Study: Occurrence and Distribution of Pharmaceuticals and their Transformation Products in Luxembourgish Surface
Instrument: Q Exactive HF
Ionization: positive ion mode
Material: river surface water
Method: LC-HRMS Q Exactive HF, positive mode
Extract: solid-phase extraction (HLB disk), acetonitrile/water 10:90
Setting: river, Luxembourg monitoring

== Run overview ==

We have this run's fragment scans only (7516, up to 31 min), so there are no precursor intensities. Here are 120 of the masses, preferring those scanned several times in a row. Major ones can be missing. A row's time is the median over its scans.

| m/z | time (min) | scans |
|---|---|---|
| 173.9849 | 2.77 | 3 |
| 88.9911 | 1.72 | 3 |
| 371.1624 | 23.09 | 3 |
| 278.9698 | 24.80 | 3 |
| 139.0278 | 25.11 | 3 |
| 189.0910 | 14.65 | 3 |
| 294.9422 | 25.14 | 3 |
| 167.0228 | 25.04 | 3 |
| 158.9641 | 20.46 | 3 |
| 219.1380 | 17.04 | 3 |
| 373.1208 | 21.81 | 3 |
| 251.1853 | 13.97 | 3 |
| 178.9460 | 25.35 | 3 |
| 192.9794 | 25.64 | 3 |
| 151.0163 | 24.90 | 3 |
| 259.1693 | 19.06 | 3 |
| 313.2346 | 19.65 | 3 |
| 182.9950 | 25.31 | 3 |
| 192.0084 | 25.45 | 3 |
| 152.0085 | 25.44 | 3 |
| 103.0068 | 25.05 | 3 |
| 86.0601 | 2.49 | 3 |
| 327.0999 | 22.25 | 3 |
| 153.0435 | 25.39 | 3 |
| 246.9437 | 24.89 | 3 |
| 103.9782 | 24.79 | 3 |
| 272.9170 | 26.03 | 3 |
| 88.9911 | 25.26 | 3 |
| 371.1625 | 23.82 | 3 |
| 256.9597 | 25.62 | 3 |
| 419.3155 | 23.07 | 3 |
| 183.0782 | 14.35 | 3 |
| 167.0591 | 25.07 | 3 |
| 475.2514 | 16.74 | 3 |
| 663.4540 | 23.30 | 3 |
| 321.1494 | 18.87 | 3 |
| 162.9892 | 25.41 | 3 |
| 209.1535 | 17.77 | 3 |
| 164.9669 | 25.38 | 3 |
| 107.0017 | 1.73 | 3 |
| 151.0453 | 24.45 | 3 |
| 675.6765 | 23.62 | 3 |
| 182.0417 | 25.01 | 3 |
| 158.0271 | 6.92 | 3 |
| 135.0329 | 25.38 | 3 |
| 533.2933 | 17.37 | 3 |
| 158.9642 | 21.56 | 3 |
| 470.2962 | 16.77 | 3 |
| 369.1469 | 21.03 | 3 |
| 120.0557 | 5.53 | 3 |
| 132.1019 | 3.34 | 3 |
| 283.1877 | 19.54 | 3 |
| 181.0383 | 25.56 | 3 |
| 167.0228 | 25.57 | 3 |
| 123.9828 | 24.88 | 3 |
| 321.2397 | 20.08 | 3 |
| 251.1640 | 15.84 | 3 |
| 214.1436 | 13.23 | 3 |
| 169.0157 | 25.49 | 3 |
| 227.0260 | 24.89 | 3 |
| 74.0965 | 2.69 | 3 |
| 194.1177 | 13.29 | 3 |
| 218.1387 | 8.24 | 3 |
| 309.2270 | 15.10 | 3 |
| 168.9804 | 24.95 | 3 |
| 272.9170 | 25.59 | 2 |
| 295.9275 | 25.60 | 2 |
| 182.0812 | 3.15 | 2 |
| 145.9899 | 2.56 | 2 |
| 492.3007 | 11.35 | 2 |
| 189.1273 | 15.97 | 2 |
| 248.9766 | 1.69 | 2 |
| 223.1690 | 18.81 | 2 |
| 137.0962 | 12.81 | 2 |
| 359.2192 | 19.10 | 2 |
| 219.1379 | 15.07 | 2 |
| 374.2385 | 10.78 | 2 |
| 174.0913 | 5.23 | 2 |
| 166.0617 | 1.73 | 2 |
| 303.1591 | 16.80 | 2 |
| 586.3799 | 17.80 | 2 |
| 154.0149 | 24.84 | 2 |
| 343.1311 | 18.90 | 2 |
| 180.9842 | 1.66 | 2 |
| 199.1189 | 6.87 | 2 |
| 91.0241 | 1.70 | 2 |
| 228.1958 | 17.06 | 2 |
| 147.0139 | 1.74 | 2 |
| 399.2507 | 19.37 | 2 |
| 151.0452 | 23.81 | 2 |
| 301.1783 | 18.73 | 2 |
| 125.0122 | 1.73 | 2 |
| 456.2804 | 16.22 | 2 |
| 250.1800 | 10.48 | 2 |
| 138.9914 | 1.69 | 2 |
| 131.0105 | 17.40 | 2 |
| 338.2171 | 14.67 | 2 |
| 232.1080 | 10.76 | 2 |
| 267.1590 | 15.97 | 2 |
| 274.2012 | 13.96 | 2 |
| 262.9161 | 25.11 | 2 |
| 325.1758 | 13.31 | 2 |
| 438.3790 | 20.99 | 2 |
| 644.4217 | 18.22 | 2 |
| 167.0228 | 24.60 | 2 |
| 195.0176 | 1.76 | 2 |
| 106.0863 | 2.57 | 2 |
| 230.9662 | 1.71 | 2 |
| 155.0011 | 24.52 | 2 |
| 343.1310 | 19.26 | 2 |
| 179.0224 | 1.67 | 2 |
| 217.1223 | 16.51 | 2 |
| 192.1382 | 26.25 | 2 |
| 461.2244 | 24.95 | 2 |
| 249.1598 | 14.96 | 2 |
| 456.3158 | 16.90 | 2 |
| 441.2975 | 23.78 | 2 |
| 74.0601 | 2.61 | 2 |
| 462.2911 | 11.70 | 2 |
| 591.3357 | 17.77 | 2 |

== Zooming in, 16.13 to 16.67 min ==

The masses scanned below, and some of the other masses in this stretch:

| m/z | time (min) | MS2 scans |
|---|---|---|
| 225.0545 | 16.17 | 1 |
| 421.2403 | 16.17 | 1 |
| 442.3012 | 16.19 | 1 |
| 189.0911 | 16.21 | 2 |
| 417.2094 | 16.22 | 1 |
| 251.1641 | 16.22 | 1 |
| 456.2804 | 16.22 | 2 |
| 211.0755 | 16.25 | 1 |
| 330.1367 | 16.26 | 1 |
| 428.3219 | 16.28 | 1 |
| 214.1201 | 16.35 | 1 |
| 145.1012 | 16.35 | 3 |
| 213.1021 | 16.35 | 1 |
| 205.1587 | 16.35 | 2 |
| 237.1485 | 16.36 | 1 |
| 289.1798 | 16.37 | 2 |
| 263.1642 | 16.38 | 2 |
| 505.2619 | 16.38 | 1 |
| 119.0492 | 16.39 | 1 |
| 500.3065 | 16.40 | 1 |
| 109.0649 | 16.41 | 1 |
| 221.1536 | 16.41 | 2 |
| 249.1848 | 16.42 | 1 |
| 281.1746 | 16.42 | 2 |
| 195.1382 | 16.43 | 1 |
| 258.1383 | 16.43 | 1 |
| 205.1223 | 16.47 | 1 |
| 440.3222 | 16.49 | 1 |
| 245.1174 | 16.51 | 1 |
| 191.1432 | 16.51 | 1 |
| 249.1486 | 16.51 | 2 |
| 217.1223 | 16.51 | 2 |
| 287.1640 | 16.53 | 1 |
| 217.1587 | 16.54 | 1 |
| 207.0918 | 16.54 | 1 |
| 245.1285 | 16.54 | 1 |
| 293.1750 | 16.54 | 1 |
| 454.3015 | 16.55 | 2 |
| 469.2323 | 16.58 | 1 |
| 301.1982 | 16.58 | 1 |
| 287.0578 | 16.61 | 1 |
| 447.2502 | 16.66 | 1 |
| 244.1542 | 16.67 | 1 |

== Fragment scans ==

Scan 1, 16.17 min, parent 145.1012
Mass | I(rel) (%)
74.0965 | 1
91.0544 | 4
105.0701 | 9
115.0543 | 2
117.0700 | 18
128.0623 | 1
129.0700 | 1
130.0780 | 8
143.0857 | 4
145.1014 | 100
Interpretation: The ion is C11H13+.
Annotated peaks: m/z 145.1014 C11H13+ precursor; m/z 130.0780 C10H10+•; m/z 129.0700 C10H9+; m/z 117.0700 C9H9+; m/z 115.0543 C9H7+; m/z 105.0701 C8H9+; m/z 91.0544 C7H7+

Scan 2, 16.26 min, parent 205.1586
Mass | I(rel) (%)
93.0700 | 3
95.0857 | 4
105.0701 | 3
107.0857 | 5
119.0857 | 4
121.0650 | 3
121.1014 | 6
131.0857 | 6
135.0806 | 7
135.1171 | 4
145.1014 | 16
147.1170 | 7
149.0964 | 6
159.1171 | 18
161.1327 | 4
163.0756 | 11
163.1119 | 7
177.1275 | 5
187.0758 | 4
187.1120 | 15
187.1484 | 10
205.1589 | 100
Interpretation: The ion is C14H21O+.
Annotated peaks: m/z 205.1589 C14H21O+ precursor; m/z 187.1484 C14H19+; m/z 177.1275 C12H17O+; m/z 163.1119 C11H15O+; m/z 161.1327 C12H17+; m/z 159.1171 C12H15+; m/z 149.0964 C10H13O+; m/z 147.1170 C11H15+; m/z 145.1014 C11H13+; m/z 135.1171 C10H15+; m/z 135.0806 C9H11O+; m/z 131.0857 C10H11+; m/z 121.1014 C9H13+; m/z 121.0650 C8H9O+; m/z 119.0857 C9H11+; m/z 107.0857 C8H11+; m/z 105.0701 C8H9+; m/z 95.0857 C7H11+; m/z 93.0700 C7H9+

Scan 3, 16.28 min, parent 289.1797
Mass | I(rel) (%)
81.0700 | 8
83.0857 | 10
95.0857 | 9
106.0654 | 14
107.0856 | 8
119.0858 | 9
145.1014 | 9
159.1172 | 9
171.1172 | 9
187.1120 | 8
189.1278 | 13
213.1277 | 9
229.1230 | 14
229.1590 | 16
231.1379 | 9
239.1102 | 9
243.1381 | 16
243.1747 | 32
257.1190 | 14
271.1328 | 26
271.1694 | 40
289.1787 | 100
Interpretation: The ion is C18H25O3+.
Annotated peaks: m/z 289.1787 C18H25O3+ precursor; m/z 271.1694 C18H23O2+; m/z 243.1747 C17H23O+; m/z 243.1381 C16H19O2+; m/z 231.1379 C15H19O2+; m/z 229.1590 C16H21O+; m/z 229.1230 C15H17O2+; m/z 213.1277 C15H17O+; m/z 189.1278 C13H17O+; m/z 187.1120 C13H15O+; m/z 171.1172 C13H15+; m/z 159.1172 C12H15+; m/z 145.1014 C11H13+; m/z 119.0858 C9H11+; m/z 107.0856 C8H11+; m/z 95.0857 C7H11+; m/z 83.0857 C6H11+; m/z 81.0700 C6H9+

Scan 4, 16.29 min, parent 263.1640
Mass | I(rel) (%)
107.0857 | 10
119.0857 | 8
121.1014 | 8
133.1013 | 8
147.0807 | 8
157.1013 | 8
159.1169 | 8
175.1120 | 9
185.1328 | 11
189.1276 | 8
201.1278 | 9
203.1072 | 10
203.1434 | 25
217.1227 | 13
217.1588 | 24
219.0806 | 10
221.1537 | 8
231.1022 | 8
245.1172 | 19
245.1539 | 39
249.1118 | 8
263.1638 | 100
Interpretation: The ion is C16H23O3+.
Annotated peaks: m/z 263.1638 C16H23O3+ precursor; m/z 245.1539 C16H21O2+; m/z 221.1537 C14H21O2+; m/z 217.1588 C15H21O+; m/z 217.1227 C14H17O2+; m/z 203.1434 C14H19O+; m/z 203.1072 C13H15O2+; m/z 201.1278 C14H17O+; m/z 189.1276 C13H17O+; m/z 185.1328 C14H17+; m/z 175.1120 C12H15O+; m/z 159.1169 C12H15+; m/z 157.1013 C12H13+; m/z 147.0807 C10H11O+; m/z 133.1013 C10H13+; m/z 121.1014 C9H13+; m/z 119.0857 C9H11+; m/z 107.0857 C8H11+

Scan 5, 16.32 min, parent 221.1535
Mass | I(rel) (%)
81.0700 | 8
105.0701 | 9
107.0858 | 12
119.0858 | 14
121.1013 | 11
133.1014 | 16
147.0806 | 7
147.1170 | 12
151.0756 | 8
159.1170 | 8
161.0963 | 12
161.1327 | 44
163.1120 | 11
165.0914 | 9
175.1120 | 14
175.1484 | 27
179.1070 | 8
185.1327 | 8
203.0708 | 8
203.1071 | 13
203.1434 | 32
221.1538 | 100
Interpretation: The ion is C14H21O2+.
Annotated peaks: m/z 221.1538 C14H21O2+ precursor; m/z 203.1434 C14H19O+; m/z 185.1327 C14H17+; m/z 179.1070 C11H15O2+; m/z 175.1484 C13H19+; m/z 175.1120 C12H15O+; m/z 165.0914 C10H13O2+; m/z 163.1120 C11H15O+; m/z 161.1327 C12H17+; m/z 161.0963 C11H13O+; m/z 159.1170 C12H15+; m/z 151.0756 C9H11O2+; m/z 147.1170 C11H15+; m/z 147.0806 C10H11O+; m/z 133.1014 C10H13+; m/z 121.1013 C9H13+; m/z 119.0858 C9H11+; m/z 107.0858 C8H11+; m/z 105.0701 C8H9+; m/z 81.0700 C6H9+

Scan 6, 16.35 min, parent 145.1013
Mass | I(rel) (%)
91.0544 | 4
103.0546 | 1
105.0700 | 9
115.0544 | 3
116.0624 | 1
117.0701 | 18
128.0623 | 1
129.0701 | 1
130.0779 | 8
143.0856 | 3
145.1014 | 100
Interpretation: The ion is C11H13+.
Annotated peaks: m/z 145.1014 C11H13+ precursor; m/z 130.0779 C10H10+•; m/z 129.0701 C10H9+; m/z 117.0701 C9H9+; m/z 115.0544 C9H7+; m/z 105.0700 C8H9+; m/z 103.0546 C8H7+; m/z 91.0544 C7H7+

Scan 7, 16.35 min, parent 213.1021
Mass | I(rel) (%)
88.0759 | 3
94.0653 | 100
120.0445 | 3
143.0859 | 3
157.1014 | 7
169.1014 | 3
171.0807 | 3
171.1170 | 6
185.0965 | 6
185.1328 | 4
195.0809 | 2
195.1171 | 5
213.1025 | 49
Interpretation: 1,3-Diphenylurea, O=C(Nc1ccccc1)Nc1ccccc1; C13H12N2O, [M+H]+. No standard was run.
Annotated peaks: m/z 213.1025 C13H13N2O+ precursor; m/z 157.1014 C12H13+; m/z 94.0653 C6H8N+
Structure candidates for C13H12N2O [M+H]+, most likely first: 1,3-Diphenylurea, O=C(Nc1ccccc1)Nc1ccccc1, p=97%; something else, p=3%

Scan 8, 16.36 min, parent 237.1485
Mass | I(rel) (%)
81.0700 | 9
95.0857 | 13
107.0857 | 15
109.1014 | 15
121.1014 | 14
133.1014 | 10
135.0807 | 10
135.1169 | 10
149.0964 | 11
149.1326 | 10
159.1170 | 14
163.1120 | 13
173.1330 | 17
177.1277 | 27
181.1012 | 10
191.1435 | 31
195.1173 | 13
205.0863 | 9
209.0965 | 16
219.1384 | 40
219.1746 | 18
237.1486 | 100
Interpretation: C14H21O3+; most likely C14H20O3 as [M+H]+. No structure assigned.
Annotated peaks: m/z 237.1486 C14H21O3+ precursor; m/z 219.1384 C14H19O2+; m/z 191.1435 C13H19O+; m/z 177.1277 C12H17O+; m/z 173.1330 C13H17+; m/z 163.1120 C11H15O+; m/z 159.1170 C12H15+; m/z 149.1326 C11H17+; m/z 149.0964 C10H13O+; m/z 135.1169 C10H15+; m/z 135.0807 C9H11O+; m/z 133.1014 C10H13+; m/z 121.1014 C9H13+; m/z 109.1014 C8H13+; m/z 107.0857 C8H11+; m/z 95.0857 C7H11+; m/z 81.0700 C6H9+

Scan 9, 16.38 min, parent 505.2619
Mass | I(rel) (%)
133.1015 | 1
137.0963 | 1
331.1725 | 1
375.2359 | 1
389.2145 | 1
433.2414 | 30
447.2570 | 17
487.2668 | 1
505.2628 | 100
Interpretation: C22H42NaO11+; most likely C22H42O11 as [M+Na]+. No structure assigned.
Annotated peaks: m/z 505.2628 C22H42NaO11+ precursor; m/z 447.2570 C20H40NaO9+; m/z 433.2414 C19H38NaO9+
Structure candidates for C22H42O11 [M+Na]+, most likely first: C=CCOCCOCCOCCOCCOCCOCCOCCOCCOCCC(=O)O, p=42%; CCCCCC(=O)OCCOCCOCCOCCOCCOCCOCCOCC(=O)O, p=17%; O=C(O)CCOCCOCCOCCOCCOCCOCCOCCOC1CCCCO1, p=8%; something else, p=33%

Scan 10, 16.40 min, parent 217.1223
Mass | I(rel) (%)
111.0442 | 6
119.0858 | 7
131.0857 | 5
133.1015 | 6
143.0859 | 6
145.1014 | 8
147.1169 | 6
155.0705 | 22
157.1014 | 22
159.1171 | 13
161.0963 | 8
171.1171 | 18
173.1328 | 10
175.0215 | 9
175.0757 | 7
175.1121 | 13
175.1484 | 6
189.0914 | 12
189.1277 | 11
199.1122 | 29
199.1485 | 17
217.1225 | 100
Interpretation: The ion is C14H17O2+.
Annotated peaks: m/z 217.1225 C14H17O2+ precursor; m/z 199.1122 C14H15O+; m/z 189.1277 C13H17O+; m/z 189.0914 C12H13O2+; m/z 175.1121 C12H15O+; m/z 175.0757 C11H11O2+; m/z 173.1328 C13H17+; m/z 171.1171 C13H15+; m/z 161.0963 C11H13O+; m/z 159.1171 C12H15+; m/z 157.1014 C12H13+; m/z 147.1169 C11H15+; m/z 145.1014 C11H13+; m/z 143.0859 C11H11+; m/z 133.1015 C10H13+; m/z 131.0857 C10H11+; m/z 119.0858 C9H11+; m/z 111.0442 C6H7O2+

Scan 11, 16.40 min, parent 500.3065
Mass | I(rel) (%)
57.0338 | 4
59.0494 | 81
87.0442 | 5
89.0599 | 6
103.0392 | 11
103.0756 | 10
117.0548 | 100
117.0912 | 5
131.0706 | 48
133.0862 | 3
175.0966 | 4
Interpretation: Comes out with scan 9, and together they fit one molecule, C22H42O11, as [M+Na]+ there and [M+NH4]+ here. So this ion is probably C22H46NO11+.
Annotated peaks: m/z 175.0966 C8H15O4+; m/z 131.0706 C6H11O3+; m/z 117.0912 C6H13O2+; m/z 117.0548 C5H9O3+; m/z 103.0756 C5H11O2+; m/z 103.0392 C4H7O3+; m/z 89.0599 C4H9O2+; m/z 87.0442 C4H7O2+; m/z 59.0494 C3H7O+

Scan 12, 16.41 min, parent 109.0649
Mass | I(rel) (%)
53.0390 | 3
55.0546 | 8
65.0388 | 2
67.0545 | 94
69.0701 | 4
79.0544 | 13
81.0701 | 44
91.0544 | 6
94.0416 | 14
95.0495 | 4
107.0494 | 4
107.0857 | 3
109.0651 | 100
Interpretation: The ion is C7H9O+.
Annotated peaks: m/z 109.0651 C7H9O+ precursor; m/z 95.0495 C6H7O+; m/z 94.0416 C6H6O+•; m/z 91.0544 C7H7+; m/z 81.0701 C6H9+; m/z 79.0544 C6H7+; m/z 67.0545 C5H7+; m/z 55.0546 C4H7+

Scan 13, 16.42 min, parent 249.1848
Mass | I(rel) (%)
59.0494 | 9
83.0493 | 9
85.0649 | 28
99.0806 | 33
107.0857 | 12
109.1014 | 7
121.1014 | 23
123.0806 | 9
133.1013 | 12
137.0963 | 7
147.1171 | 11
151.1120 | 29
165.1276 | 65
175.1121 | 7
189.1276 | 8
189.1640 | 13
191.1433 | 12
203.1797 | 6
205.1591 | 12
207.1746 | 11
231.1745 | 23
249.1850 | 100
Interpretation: The ion is C16H25O2+.
Annotated peaks: m/z 249.1850 C16H25O2+ precursor; m/z 231.1745 C16H23O+; m/z 207.1746 C14H23O+; m/z 205.1591 C14H21O+; m/z 203.1797 C15H23+; m/z 191.1433 C13H19O+; m/z 189.1640 C14H21+; m/z 189.1276 C13H17O+; m/z 175.1121 C12H15O+; m/z 165.1276 C11H17O+; m/z 151.1120 C10H15O+; m/z 147.1171 C11H15+; m/z 137.0963 C9H13O+; m/z 133.1013 C10H13+; m/z 123.0806 C8H11O+; m/z 121.1014 C9H13+; m/z 109.1014 C8H13+; m/z 107.0857 C8H11+; m/z 99.0806 C6H11O+; m/z 85.0649 C5H9O+; m/z 83.0493 C5H7O+; m/z 59.0494 C3H7O+

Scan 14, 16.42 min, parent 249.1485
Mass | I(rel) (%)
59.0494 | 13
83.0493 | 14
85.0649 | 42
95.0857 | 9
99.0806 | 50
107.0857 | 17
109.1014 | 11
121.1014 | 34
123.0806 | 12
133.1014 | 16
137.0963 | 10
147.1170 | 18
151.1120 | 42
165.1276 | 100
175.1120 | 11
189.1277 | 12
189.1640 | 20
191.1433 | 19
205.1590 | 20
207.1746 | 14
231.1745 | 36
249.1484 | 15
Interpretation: The ion is C15H21O3+.
Annotated peaks: m/z 249.1484 C15H21O3+ precursor; m/z 205.1590 C14H21O+; m/z 191.1433 C13H19O+; m/z 189.1277 C13H17O+; m/z 175.1120 C12H15O+; m/z 165.1276 C11H17O+; m/z 151.1120 C10H15O+; m/z 147.1170 C11H15+; m/z 137.0963 C9H13O+; m/z 133.1014 C10H13+; m/z 123.0806 C8H11O+; m/z 121.1014 C9H13+; m/z 109.1014 C8H13+; m/z 107.0857 C8H11+; m/z 99.0806 C6H11O+; m/z 95.0857 C7H11+; m/z 85.0649 C5H9O+; m/z 83.0493 C5H7O+; m/z 59.0494 C3H7O+

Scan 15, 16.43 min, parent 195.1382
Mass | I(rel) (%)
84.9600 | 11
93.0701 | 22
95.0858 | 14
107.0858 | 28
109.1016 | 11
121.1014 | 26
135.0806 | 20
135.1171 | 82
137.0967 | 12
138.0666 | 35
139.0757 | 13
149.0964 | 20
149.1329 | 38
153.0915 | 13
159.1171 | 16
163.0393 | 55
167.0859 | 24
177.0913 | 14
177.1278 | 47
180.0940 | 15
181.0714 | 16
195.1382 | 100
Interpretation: The ion is C12H19O2+.
Annotated peaks: m/z 195.1382 C12H19O2+ precursor; m/z 177.1278 C12H17O+; m/z 159.1171 C12H15+; m/z 153.0915 C9H13O2+; m/z 149.1329 C11H17+; m/z 149.0964 C10H13O+; m/z 139.0757 C8H11O2+; m/z 137.0967 C9H13O+; m/z 135.1171 C10H15+; m/z 135.0806 C9H11O+; m/z 121.1014 C9H13+; m/z 109.1016 C8H13+; m/z 107.0858 C8H11+; m/z 95.0858 C7H11+; m/z 93.0701 C7H9+

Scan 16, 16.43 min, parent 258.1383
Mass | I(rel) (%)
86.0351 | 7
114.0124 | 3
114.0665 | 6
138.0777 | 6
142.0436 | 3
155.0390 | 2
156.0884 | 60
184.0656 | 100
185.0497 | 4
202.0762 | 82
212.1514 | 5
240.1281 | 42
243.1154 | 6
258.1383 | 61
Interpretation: Putatively Terbutrynesulfoxide (C10H19N5OS, [M+H]+): CCNc1nc(NC(C)(C)C)nc(S(C)=O)n1.
Annotated peaks: m/z 258.1383 C10H20N5OS+ precursor; m/z 240.1281 C10H18N5S+; m/z 212.1514 C9H18N5O+; m/z 202.0762 C6H12N5OS+; m/z 185.0497 C6H9N4OS+; m/z 184.0656 C6H10N5S+; m/z 156.0884 C5H10N5O+; m/z 155.0390 C5H7N4S+; m/z 142.0436 C5H8N3S+; m/z 138.0777 C5H8N5+; m/z 114.0665 C4H8N3O+

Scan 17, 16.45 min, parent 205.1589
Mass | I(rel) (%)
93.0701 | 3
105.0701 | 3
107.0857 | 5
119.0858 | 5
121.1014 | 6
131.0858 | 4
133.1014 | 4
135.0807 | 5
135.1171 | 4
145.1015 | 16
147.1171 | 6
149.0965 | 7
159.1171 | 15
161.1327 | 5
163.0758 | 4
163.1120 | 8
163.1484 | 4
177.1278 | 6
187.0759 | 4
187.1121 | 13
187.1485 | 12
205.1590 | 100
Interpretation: The ion is C14H21O+.
Annotated peaks: m/z 205.1590 C14H21O+ precursor; m/z 187.1485 C14H19+; m/z 177.1278 C12H17O+; m/z 163.1484 C12H19+; m/z 163.1120 C11H15O+; m/z 161.1327 C12H17+; m/z 159.1171 C12H15+; m/z 149.0965 C10H13O+; m/z 147.1171 C11H15+; m/z 145.1015 C11H13+; m/z 135.1171 C10H15+; m/z 135.0807 C9H11O+; m/z 133.1014 C10H13+; m/z 131.0858 C10H11+; m/z 121.1014 C9H13+; m/z 119.0858 C9H11+; m/z 107.0857 C8H11+; m/z 105.0701 C8H9+; m/z 93.0701 C7H9+

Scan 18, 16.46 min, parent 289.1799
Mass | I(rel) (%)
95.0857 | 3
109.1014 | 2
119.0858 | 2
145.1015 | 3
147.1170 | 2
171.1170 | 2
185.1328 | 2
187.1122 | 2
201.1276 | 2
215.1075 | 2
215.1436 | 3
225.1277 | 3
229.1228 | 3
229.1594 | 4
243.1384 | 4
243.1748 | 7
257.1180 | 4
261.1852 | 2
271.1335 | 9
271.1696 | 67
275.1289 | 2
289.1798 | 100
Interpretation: The ion is C18H25O3+.
Annotated peaks: m/z 289.1798 C18H25O3+ precursor; m/z 271.1696 C18H23O2+; m/z 243.1748 C17H23O+; m/z 243.1384 C16H19O2+; m/z 229.1594 C16H21O+; m/z 229.1228 C15H17O2+; m/z 225.1277 C16H17O+

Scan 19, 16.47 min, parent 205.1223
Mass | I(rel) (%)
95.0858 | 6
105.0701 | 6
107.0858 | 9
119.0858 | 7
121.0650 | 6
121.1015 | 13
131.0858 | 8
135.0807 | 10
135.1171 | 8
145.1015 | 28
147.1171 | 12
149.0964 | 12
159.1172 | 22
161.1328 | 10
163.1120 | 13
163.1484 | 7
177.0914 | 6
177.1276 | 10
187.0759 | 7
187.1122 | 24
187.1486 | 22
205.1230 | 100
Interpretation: The ion is C13H17O2+.
Annotated peaks: m/z 205.1230 C13H17O2+ precursor; m/z 187.1122 C13H15O+; m/z 177.1276 C12H17O+; m/z 177.0914 C11H13O2+; m/z 163.1120 C11H15O+; m/z 161.1328 C12H17+; m/z 159.1172 C12H15+; m/z 149.0964 C10H13O+; m/z 147.1171 C11H15+; m/z 145.1015 C11H13+; m/z 135.1171 C10H15+; m/z 135.0807 C9H11O+; m/z 131.0858 C10H11+; m/z 121.1015 C9H13+; m/z 121.0650 C8H9O+; m/z 119.0858 C9H11+; m/z 107.0858 C8H11+; m/z 105.0701 C8H9+; m/z 95.0858 C7H11+

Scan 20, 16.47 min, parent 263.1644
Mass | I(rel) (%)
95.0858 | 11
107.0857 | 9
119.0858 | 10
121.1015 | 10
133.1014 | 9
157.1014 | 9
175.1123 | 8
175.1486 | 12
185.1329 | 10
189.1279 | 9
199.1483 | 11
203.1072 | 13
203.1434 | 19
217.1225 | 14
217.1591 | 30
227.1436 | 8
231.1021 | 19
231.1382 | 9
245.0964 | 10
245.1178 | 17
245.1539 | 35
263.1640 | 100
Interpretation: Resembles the [M+H]+ spectrum of parthenolide (C=C1C(=O)OC2C1CCC(C)=CCCC1(C)OC21, m/z 249.1485); the precursor differs by +CH2. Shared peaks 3, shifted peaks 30. Ion C16H23O3+, neutral C16H22O3. The scaffold is a hypothesis.
Annotated peaks: m/z 263.1640 C16H23O3+ precursor; m/z 245.1539 C16H21O2+; m/z 231.1382 C15H19O2+; m/z 227.1436 C16H19O+; m/z 217.1591 C15H21O+; m/z 217.1225 C14H17O2+; m/z 203.1434 C14H19O+; m/z 203.1072 C13H15O2+; m/z 199.1483 C15H19+; m/z 189.1279 C13H17O+; m/z 185.1329 C14H17+; m/z 175.1486 C13H19+; m/z 175.1123 C12H15O+; m/z 157.1014 C12H13+; m/z 133.1014 C10H13+; m/z 121.1015 C9H13+; m/z 119.0858 C9H11+; m/z 107.0857 C8H11+; m/z 95.0858 C7H11+

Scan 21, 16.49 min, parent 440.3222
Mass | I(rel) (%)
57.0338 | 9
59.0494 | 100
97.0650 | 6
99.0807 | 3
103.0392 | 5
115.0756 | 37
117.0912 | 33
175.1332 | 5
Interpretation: C21H46NO8+; most likely C21H42O8 as [M+NH4]+. No structure assigned. Likely class: Organooxygen compounds.
Annotated peaks: m/z 175.1332 C9H19O3+; m/z 117.0912 C6H13O2+; m/z 115.0756 C6H11O2+; m/z 103.0392 C4H7O3+; m/z 97.0650 C6H9O+; m/z 59.0494 C3H7O+; m/z 57.0338 C3H5O+
Structure candidates for C21H42O8 [M+NH4]+, most likely first: CC(O)COC(C)COC(C)COC(C)COC(C)COC(C)COCC1CO1 (in silico), p=10%; CC(=O)COC(C)COC(C)COC(C)COC(C)COC(C)COC(C)CO (in silico), p=3%; something else, p=87%

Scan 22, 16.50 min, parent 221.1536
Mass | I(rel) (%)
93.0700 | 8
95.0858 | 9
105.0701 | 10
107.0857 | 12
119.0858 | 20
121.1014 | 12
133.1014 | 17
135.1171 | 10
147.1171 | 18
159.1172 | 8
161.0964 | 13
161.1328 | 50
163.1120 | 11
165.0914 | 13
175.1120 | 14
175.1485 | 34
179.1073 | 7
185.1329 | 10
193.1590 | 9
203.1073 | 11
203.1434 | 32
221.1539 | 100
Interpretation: The ion is C14H21O2+.
Annotated peaks: m/z 221.1539 C14H21O2+ precursor; m/z 203.1434 C14H19O+; m/z 193.1590 C13H21O+; m/z 185.1329 C14H17+; m/z 179.1073 C11H15O2+; m/z 175.1485 C13H19+; m/z 175.1120 C12H15O+; m/z 165.0914 C10H13O2+; m/z 163.1120 C11H15O+; m/z 161.1328 C12H17+; m/z 161.0964 C11H13O+; m/z 159.1172 C12H15+; m/z 147.1171 C11H15+; m/z 135.1171 C10H15+; m/z 133.1014 C10H13+; m/z 121.1014 C9H13+; m/z 119.0858 C9H11+; m/z 107.0857 C8H11+; m/z 105.0701 C8H9+; m/z 95.0858 C7H11+; m/z 93.0700 C7H9+

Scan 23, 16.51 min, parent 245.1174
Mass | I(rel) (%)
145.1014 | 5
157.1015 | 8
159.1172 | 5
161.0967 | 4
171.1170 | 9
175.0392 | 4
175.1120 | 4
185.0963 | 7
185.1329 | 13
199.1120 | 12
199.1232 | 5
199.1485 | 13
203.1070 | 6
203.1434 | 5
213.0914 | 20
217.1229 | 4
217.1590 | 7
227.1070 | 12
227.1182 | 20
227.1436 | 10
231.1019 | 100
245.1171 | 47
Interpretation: The ion is C15H17O3+.
Annotated peaks: m/z 245.1171 C15H17O3+ precursor; m/z 231.1019 C14H15O3+; m/z 227.1070 C15H15O2+; m/z 217.1229 C14H17O2+; m/z 213.0914 C14H13O2+; m/z 203.1070 C13H15O2+; m/z 199.1120 C14H15O+; m/z 185.0963 C13H13O+; m/z 175.1120 C12H15O+; m/z 175.0392 C10H7O3+; m/z 171.1170 C13H15+; m/z 161.0967 C11H13O+; m/z 159.1172 C12H15+; m/z 157.1015 C12H13+; m/z 145.1014 C11H13+

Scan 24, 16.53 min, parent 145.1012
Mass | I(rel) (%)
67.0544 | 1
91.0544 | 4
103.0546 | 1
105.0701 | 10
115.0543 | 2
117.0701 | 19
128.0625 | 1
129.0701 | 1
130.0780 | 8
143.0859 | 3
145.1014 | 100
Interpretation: The ion is C11H13+.
Annotated peaks: m/z 145.1014 C11H13+ precursor; m/z 130.0780 C10H10+•; m/z 129.0701 C10H9+; m/z 117.0701 C9H9+; m/z 115.0543 C9H7+; m/z 105.0701 C8H9+; m/z 91.0544 C7H7+

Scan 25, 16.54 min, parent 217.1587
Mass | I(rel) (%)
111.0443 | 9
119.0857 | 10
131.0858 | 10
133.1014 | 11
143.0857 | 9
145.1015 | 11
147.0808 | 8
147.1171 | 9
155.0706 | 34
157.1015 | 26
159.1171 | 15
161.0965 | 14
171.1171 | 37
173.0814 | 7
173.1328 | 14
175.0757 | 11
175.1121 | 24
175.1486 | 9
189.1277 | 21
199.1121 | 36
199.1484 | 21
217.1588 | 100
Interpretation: The ion is C15H21O+.
Annotated peaks: m/z 217.1588 C15H21O+ precursor; m/z 199.1484 C15H19+; m/z 189.1277 C13H17O+; m/z 175.1486 C13H19+; m/z 175.1121 C12H15O+; m/z 173.1328 C13H17+; m/z 171.1171 C13H15+; m/z 161.0965 C11H13O+; m/z 159.1171 C12H15+; m/z 157.1015 C12H13+; m/z 147.1171 C11H15+; m/z 147.0808 C10H11O+; m/z 145.1015 C11H13+; m/z 143.0857 C11H11+; m/z 133.1014 C10H13+; m/z 131.0858 C10H11+; m/z 119.0857 C9H11+

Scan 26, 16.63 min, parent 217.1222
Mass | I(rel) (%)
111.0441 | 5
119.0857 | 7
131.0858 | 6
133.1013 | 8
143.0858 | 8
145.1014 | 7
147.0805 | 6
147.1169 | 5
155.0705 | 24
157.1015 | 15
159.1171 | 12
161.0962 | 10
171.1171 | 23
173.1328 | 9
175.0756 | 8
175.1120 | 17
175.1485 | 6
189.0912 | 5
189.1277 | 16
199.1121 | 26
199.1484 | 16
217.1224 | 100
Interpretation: The ion is C14H17O2+.
Annotated peaks: m/z 217.1224 C14H17O2+ precursor; m/z 199.1121 C14H15O+; m/z 189.1277 C13H17O+; m/z 189.0912 C12H13O2+; m/z 175.1120 C12H15O+; m/z 175.0756 C11H11O2+; m/z 173.1328 C13H17+; m/z 171.1171 C13H15+; m/z 161.0962 C11H13O+; m/z 159.1171 C12H15+; m/z 157.1015 C12H13+; m/z 147.1169 C11H15+; m/z 147.0805 C10H11O+; m/z 145.1014 C11H13+; m/z 143.0858 C11H11+; m/z 133.1013 C10H13+; m/z 131.0858 C10H11+; m/z 119.0857 C9H11+; m/z 111.0441 C6H7O2+

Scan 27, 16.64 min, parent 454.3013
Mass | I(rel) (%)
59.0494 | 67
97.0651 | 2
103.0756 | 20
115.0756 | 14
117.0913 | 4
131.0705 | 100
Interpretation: Ion formula probably C21H44NO9+.
Annotated peaks: m/z 131.0705 C6H11O3+; m/z 115.0756 C6H11O2+; m/z 103.0756 C5H11O2+; m/z 59.0494 C3H7O+

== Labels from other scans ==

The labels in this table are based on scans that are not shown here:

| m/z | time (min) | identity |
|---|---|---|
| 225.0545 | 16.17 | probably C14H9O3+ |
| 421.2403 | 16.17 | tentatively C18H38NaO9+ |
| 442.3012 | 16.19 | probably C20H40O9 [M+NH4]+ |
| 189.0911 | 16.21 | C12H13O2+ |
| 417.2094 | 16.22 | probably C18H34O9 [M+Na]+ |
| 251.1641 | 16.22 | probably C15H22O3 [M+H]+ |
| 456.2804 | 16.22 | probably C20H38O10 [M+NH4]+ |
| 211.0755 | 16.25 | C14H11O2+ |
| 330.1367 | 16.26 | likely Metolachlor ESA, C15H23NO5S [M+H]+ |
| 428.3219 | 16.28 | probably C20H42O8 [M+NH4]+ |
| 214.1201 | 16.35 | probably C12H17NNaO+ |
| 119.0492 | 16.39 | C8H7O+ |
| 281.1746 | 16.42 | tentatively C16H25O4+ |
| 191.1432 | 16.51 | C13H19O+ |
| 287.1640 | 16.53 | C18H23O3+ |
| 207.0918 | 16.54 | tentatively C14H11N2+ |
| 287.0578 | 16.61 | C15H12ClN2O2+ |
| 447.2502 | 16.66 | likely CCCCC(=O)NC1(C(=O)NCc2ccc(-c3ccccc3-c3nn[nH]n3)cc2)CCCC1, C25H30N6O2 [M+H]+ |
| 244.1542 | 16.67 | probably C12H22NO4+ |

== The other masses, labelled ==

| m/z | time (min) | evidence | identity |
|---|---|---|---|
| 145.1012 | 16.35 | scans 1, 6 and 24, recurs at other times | C11H13+ (perhaps background, or a peak's tail) |
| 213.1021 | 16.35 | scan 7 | 1,3-Diphenylurea, C13H12N2O [M+H]+, usually a lab contaminant |
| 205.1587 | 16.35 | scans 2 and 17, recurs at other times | C14H21O+ (perhaps background, or a peak's tail) |
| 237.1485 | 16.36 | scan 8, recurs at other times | probably C14H20O3 [M+H]+ (perhaps background, or a peak's tail) |
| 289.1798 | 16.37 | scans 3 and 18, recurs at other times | C18H25O3+ (perhaps background, or a peak's tail) |
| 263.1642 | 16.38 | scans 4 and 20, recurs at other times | probably C16H22O3 [M+H]+ (perhaps background, or a peak's tail) |
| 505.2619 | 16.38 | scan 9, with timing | probably [M+Na]+ of the molecule that gives 500.3065 (C22H42O11) |
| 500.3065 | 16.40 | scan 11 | probably C22H42O11 [M+NH4]+ |
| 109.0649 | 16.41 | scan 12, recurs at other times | C7H9O+ (perhaps background, or a peak's tail) |
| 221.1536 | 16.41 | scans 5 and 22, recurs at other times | C14H21O2+ (perhaps background, or a peak's tail) |
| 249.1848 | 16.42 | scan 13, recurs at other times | C16H25O2+ (perhaps background, or a peak's tail) |
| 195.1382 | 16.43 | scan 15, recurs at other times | C12H19O2+ (perhaps background, or a peak's tail) |
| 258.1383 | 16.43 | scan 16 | putatively Terbutrynesulfoxide, C10H19N5OS [M+H]+ |
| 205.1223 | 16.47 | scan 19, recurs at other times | C13H17O2+ (perhaps background, or a peak's tail) |
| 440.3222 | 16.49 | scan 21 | probably C21H42O8 [M+NH4]+ |
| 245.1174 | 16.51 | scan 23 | C15H17O3+ |
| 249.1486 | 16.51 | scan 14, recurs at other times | C15H21O3+ (perhaps background, or a peak's tail) |
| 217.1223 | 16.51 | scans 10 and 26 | C14H17O2+ |
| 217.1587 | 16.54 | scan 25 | C15H21O+ |
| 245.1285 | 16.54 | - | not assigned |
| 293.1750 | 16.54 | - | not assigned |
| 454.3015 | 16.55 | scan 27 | tentatively C21H44NO9+ |
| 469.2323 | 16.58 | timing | probably [M+Na]+ of the molecule that gives 447.2502 (C25H30N6O2) |
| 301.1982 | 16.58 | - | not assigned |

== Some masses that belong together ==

- At 16.40 min, 2 masses probably come from one molecule, C22H42O11: 500.3065 [M+NH4]+ and 505.2619 [M+Na]+.
- At 16.66 min, 2 masses probably come from one molecule, likely CCCCC(=O)NC1(C(=O)NCc2ccc(-c3ccccc3-c3nn[nH]n3)cc2)CCCC1 (C25H30N6O2): 447.2502 [M+H]+ and 469.2323 [M+Na]+.